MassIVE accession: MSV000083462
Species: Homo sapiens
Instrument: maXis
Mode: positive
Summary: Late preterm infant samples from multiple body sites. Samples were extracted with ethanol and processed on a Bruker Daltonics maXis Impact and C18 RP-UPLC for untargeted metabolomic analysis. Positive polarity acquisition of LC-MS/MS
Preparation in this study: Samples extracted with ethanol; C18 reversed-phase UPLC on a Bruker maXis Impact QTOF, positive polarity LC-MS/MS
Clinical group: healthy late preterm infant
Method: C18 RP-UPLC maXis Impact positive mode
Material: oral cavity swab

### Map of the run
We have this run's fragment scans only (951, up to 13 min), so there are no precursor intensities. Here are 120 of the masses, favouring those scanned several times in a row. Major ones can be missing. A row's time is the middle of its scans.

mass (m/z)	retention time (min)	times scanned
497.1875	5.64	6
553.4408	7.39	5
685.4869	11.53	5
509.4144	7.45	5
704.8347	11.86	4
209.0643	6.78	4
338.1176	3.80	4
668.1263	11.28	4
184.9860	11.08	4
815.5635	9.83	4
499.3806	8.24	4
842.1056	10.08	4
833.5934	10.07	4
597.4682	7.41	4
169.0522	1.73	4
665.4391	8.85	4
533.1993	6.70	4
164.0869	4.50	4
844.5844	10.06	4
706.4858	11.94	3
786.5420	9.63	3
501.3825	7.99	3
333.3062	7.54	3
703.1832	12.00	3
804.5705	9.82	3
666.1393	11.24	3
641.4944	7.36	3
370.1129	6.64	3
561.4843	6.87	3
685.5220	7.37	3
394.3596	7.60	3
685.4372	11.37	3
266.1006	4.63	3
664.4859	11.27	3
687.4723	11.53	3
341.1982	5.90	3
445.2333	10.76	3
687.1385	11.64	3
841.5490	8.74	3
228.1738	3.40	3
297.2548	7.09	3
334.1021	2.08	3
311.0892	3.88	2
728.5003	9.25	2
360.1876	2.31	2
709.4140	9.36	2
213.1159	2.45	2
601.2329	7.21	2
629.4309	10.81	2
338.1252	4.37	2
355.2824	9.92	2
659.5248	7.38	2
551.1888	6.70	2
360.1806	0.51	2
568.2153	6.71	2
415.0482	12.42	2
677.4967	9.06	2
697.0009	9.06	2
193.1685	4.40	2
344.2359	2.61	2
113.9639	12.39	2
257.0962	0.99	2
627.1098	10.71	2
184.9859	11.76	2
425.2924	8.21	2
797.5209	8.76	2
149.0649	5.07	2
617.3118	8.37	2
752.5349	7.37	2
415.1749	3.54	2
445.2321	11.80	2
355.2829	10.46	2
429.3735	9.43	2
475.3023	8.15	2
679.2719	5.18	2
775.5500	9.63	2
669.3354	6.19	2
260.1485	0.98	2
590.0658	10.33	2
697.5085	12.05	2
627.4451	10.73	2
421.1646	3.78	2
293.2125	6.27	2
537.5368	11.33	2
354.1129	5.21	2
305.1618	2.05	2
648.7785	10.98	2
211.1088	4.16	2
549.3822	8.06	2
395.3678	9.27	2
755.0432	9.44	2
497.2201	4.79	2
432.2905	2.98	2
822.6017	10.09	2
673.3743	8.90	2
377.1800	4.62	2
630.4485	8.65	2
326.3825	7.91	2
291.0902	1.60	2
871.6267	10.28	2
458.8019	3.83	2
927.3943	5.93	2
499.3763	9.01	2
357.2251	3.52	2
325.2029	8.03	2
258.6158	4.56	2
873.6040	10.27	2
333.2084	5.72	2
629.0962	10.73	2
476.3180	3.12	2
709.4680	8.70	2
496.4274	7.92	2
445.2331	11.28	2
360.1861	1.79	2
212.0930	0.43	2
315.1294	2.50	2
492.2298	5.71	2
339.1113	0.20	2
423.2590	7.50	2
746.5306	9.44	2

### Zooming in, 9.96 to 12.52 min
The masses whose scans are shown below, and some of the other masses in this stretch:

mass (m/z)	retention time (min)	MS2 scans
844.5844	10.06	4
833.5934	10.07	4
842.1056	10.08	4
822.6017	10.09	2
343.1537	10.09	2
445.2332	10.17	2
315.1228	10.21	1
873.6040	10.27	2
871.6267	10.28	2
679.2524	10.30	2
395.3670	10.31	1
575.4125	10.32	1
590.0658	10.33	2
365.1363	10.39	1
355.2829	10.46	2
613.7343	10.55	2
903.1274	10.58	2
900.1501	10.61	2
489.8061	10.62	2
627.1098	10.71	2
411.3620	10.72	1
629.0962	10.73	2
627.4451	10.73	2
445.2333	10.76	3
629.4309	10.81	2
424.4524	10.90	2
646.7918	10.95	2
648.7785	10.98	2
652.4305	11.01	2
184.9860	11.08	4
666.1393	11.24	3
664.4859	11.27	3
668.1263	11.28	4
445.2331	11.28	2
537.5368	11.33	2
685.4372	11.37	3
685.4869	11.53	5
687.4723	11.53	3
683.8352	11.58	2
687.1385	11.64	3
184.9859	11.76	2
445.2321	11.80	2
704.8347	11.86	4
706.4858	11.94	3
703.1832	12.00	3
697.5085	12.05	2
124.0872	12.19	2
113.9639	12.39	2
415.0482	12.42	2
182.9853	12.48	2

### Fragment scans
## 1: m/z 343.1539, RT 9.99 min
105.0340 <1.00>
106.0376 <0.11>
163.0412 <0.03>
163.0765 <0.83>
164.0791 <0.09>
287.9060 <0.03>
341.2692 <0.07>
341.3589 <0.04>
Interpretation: [M+H]+ of C20H22O5; best candidate, uncertain: Di(propylene glycol) dibenzoate, CC(COCC(C)OC(=O)c1ccccc1)OC(=O)c1ccccc1.
Chance of each structure for C20H22O5 [M+H]+:
- Di(propylene glycol) dibenzoate, CC(COCC(C)OC(=O)c1ccccc1)OC(=O)c1ccccc1 0.60
- 2-(2-benzoyloxypropoxy)propyl benzoate, CC(COC(=O)c1ccccc1)OCC(C)OC(=O)c1ccccc1 0.11
- 3-(3-benzoyloxypropoxy)propyl benzoate, O=C(OCCCOCCCOC(=O)c1ccccc1)c1ccccc1 0.10
- 2-(1-benzoyloxypropan-2-yloxy)propyl benzoate, CC(COC(=O)c1ccccc1)OC(C)COC(=O)c1ccccc1 0.09
- something else 0.10
Annotated peaks:
- m/z 163.0765 C10H11O2+ (loss of C10H12O3)
- m/z 105.0340 C7H5O+

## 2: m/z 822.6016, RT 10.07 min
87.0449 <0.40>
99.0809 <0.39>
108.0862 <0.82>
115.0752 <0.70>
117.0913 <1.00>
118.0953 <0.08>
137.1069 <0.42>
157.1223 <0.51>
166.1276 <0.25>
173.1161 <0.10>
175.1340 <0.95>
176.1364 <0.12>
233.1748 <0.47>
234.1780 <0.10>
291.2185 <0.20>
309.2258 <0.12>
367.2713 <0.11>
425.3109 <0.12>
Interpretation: Low-mass fragments fit 87.0449 C4H7O2+. No formula scored well. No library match.

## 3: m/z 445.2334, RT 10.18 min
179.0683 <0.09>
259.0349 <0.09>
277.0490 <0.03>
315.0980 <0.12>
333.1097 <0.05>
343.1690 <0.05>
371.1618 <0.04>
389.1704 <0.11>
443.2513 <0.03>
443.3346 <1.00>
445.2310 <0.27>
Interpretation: Ion formula probably C20H39NaO7P+. Some main peaks are unassigned, so the spectrum may be mixed.

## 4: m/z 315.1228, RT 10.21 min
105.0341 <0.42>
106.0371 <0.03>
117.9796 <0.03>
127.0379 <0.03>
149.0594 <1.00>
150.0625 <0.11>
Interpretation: [M+H]+ of C18H18O5; probably Diethylene glycol dibenzoate, O=C(OCCOCCOC(=O)c1ccccc1)c1ccccc1 or a near isomer.
Chance of each structure for C18H18O5 [M+H]+:
- Diethylene glycol dibenzoate, O=C(OCCOCCOC(=O)c1ccccc1)c1ccccc1 0.42
- something else 0.58
Annotated peaks:
- m/z 149.0594 C9H9O2+ (loss of C9H10O3)
- m/z 105.0341 C7H5O+

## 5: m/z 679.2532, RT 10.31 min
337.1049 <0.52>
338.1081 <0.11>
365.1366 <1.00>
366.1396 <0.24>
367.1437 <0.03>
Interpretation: Formula candidates: C40H39O10+ 0.17. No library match.

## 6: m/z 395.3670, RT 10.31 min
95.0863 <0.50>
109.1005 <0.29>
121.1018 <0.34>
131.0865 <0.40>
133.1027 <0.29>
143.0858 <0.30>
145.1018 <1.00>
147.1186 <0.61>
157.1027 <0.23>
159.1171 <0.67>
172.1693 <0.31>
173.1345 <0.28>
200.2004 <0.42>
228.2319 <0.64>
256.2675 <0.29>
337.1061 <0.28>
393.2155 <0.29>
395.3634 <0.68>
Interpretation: Likely formula C29H50O2 ([M+H-2H2O]+, ion C29H47+). A better scan would help confirm this.
Annotated peaks:
- m/z 395.3634 C29H47+ (precursor)
- m/z 173.1345 C13H17+
- m/z 159.1171 C12H15+
- m/z 157.1027 C12H13+
- m/z 147.1186 C11H15+
- m/z 145.1018 C11H13+
- m/z 143.0858 C11H11+
- m/z 133.1027 C10H13+
- m/z 131.0865 C10H11+
- m/z 121.1018 C9H13+
- m/z 109.1005 C8H13+
- m/z 95.0863 C7H11+

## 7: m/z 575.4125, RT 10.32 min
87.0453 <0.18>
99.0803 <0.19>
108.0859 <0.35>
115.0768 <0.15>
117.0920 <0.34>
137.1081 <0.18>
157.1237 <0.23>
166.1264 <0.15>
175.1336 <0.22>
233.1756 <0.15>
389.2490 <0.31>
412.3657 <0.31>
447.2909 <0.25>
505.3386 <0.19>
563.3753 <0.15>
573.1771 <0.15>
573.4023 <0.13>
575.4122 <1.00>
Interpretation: Low-mass fragments fit 137.1081 C8H13N2+, 87.0453 C4H7O2+. No formula scored well. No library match.

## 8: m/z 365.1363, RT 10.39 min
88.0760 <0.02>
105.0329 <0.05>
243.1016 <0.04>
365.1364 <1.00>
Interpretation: Ion formula probably C20H22NaO5+. A better scan would help confirm this.

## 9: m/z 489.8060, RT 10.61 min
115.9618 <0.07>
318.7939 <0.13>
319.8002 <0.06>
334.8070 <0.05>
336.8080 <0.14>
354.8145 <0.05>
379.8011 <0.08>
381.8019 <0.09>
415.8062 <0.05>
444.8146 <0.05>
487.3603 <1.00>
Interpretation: Likely inorganic or metal-containing ion.

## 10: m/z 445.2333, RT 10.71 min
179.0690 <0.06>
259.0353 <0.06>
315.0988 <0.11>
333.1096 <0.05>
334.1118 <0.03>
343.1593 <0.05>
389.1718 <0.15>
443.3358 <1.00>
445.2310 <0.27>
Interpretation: Ion formula probably C20H39NaO7P+. Some main peaks are unassigned, so the spectrum may be mixed.

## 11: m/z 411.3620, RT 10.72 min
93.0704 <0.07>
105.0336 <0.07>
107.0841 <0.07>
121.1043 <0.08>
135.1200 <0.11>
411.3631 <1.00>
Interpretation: Likely formula C29H46O ([M+H]+, ion C29H47O+). Class: Steroids and steroid derivatives. A better scan would help confirm this.
Chance of each structure for C29H46O [M+H]+:
- CCC(CCC(C)C1CCC2C3CC=C4CC(=O)C=CC4(C)C3CCC12C)C(C)C 0.07
- Stigmasta-3,5-dien-7-one, CCC(CCC(C)C1CCC2C3C(=O)C=C4C=CCCC4(C)C3CCC12C)C(C)C 0.04
- CCC(CCC(C)C1CCC2C3CC(=O)C4=CC=CCC4(C)C3CCC12C)C(C)C 0.04
- something else 0.85
Annotated peaks:
- m/z 411.3631 C29H47O+ (precursor)
- m/z 107.0841 C8H11+
- m/z 105.0336 C7H5O+
- m/z 93.0704 C7H9+

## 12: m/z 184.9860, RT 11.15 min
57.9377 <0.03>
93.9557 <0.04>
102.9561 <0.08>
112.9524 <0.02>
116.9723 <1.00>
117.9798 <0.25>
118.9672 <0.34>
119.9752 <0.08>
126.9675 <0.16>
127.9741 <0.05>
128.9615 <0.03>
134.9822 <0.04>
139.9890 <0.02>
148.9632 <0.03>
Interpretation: Likely inorganic or metal-containing ion.

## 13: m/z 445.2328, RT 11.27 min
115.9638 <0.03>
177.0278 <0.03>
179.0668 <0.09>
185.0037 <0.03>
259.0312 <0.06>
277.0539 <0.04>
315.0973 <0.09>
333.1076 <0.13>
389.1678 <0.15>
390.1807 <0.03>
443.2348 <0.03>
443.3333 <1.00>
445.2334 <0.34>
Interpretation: Ion formula probably C20H39NaO7P+. Some main peaks are unassigned, so the spectrum may be mixed.

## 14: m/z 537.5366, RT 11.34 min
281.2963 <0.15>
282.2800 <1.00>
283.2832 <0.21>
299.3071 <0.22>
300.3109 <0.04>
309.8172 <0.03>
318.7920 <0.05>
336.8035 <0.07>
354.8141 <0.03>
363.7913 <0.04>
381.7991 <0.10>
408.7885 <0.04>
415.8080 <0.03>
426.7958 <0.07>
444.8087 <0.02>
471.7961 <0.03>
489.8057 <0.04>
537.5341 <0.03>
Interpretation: Tentatively N-[2-(hexadecanoylamino)ethyl]hexadecanamide, CCCCCCCCCCCCCCCC(=O)NCCNC(=O)CCCCCCCCCCCCCCC or a related isomer (C34H68N2O2, [M+H]+). Class: Fatty Acyls.
Annotated peaks:
- m/z 537.5341 C34H69N2O2+ (precursor)
- m/z 299.3071 C18H39N2O+
- m/z 282.2800 C18H36NO+
- m/z 281.2963 C18H37N2+

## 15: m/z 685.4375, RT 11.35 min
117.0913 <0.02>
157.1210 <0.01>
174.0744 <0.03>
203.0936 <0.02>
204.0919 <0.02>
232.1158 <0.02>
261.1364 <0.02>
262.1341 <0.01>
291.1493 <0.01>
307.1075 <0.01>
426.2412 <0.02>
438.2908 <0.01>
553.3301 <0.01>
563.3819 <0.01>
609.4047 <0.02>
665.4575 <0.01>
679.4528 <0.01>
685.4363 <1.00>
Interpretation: Ion formula probably C42H63NaO4P+. Another ion of the same compound would help confirm this.

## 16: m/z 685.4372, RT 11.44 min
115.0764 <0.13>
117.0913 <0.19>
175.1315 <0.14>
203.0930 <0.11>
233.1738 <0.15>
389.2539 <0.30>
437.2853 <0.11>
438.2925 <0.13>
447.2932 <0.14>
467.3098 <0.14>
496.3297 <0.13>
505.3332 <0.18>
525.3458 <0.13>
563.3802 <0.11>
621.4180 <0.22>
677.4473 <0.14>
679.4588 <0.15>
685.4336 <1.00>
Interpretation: Ion formula probably C42H63NaO4P+. Another ion of the same compound would help confirm this.

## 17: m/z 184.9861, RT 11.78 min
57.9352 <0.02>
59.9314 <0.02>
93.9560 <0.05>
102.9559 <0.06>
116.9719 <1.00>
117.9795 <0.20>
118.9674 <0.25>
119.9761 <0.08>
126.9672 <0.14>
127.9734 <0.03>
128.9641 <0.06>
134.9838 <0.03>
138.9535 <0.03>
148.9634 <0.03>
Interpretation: Likely inorganic or metal-containing ion.

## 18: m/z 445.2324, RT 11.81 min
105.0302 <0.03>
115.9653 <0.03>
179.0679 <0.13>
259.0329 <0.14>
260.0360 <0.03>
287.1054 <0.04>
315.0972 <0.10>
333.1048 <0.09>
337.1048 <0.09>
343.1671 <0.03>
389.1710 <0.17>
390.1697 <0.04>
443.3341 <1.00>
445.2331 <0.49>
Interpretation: Ion formula probably C20H39NaO7P+.

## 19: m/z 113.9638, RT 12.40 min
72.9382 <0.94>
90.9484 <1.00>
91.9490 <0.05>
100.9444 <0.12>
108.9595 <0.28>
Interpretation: Likely inorganic or metal-containing ion.

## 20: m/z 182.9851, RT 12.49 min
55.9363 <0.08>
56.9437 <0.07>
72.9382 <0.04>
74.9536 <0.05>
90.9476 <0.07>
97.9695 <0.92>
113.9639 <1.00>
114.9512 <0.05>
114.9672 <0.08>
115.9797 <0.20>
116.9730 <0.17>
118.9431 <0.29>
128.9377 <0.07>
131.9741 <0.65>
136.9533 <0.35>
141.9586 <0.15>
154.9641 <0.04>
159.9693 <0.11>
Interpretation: Likely inorganic or metal-containing ion.

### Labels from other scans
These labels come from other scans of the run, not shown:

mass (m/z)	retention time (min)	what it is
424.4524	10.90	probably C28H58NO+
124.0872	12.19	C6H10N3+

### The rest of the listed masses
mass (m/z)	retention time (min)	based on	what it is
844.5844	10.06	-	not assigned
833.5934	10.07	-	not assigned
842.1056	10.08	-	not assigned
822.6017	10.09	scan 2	not assigned
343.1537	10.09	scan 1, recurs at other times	tentatively Di(propylene glycol) dibenzoate, C20H22O5 [M+H]+, usually a lab contaminant (perhaps background, or a peak's tail)
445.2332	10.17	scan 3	tentatively C20H39NaO7P+ (the spectrum may be mixed)
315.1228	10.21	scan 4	likely Diethylene glycol dibenzoate or an isomer, C18H18O5 [M+H]+, usually a lab contaminant
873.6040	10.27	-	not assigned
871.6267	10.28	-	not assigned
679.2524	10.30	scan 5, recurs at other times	not assigned (perhaps background, or a peak's tail)
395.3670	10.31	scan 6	probably C29H50O2 [M+H-2H2O]+
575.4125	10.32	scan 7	not assigned
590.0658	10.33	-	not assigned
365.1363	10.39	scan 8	tentatively C20H22NaO5+
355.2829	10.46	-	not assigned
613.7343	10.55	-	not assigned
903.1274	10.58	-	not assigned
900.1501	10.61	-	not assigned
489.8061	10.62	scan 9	probably an inorganic or metal-containing ion
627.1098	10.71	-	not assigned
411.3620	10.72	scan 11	probably C29H46O [M+H]+
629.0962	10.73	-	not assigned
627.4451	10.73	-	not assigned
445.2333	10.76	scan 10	tentatively C20H39NaO7P+ (the spectrum may be mixed)
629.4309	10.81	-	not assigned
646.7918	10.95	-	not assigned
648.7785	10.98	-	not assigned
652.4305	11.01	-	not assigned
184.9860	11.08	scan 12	probably an inorganic or metal-containing ion
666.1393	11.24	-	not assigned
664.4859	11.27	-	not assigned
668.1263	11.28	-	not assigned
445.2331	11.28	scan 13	tentatively C20H39NaO7P+ (the spectrum may be mixed)
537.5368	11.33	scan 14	tentatively N-[2-(hexadecanoylamino)ethyl]hexadecanamide or an isomer, C34H68N2O2 [M+H]+, usually a lab contaminant
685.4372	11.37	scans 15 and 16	tentatively C42H63NaO4P+
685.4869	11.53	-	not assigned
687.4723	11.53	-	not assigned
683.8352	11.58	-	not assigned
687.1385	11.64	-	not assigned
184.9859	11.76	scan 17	probably an inorganic or metal-containing ion
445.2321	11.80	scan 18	tentatively C20H39NaO7P+
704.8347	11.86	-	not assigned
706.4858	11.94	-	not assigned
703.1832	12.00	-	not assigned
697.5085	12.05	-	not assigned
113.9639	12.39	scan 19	probably an inorganic or metal-containing ion
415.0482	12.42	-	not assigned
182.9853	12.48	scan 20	probably an inorganic or metal-containing ion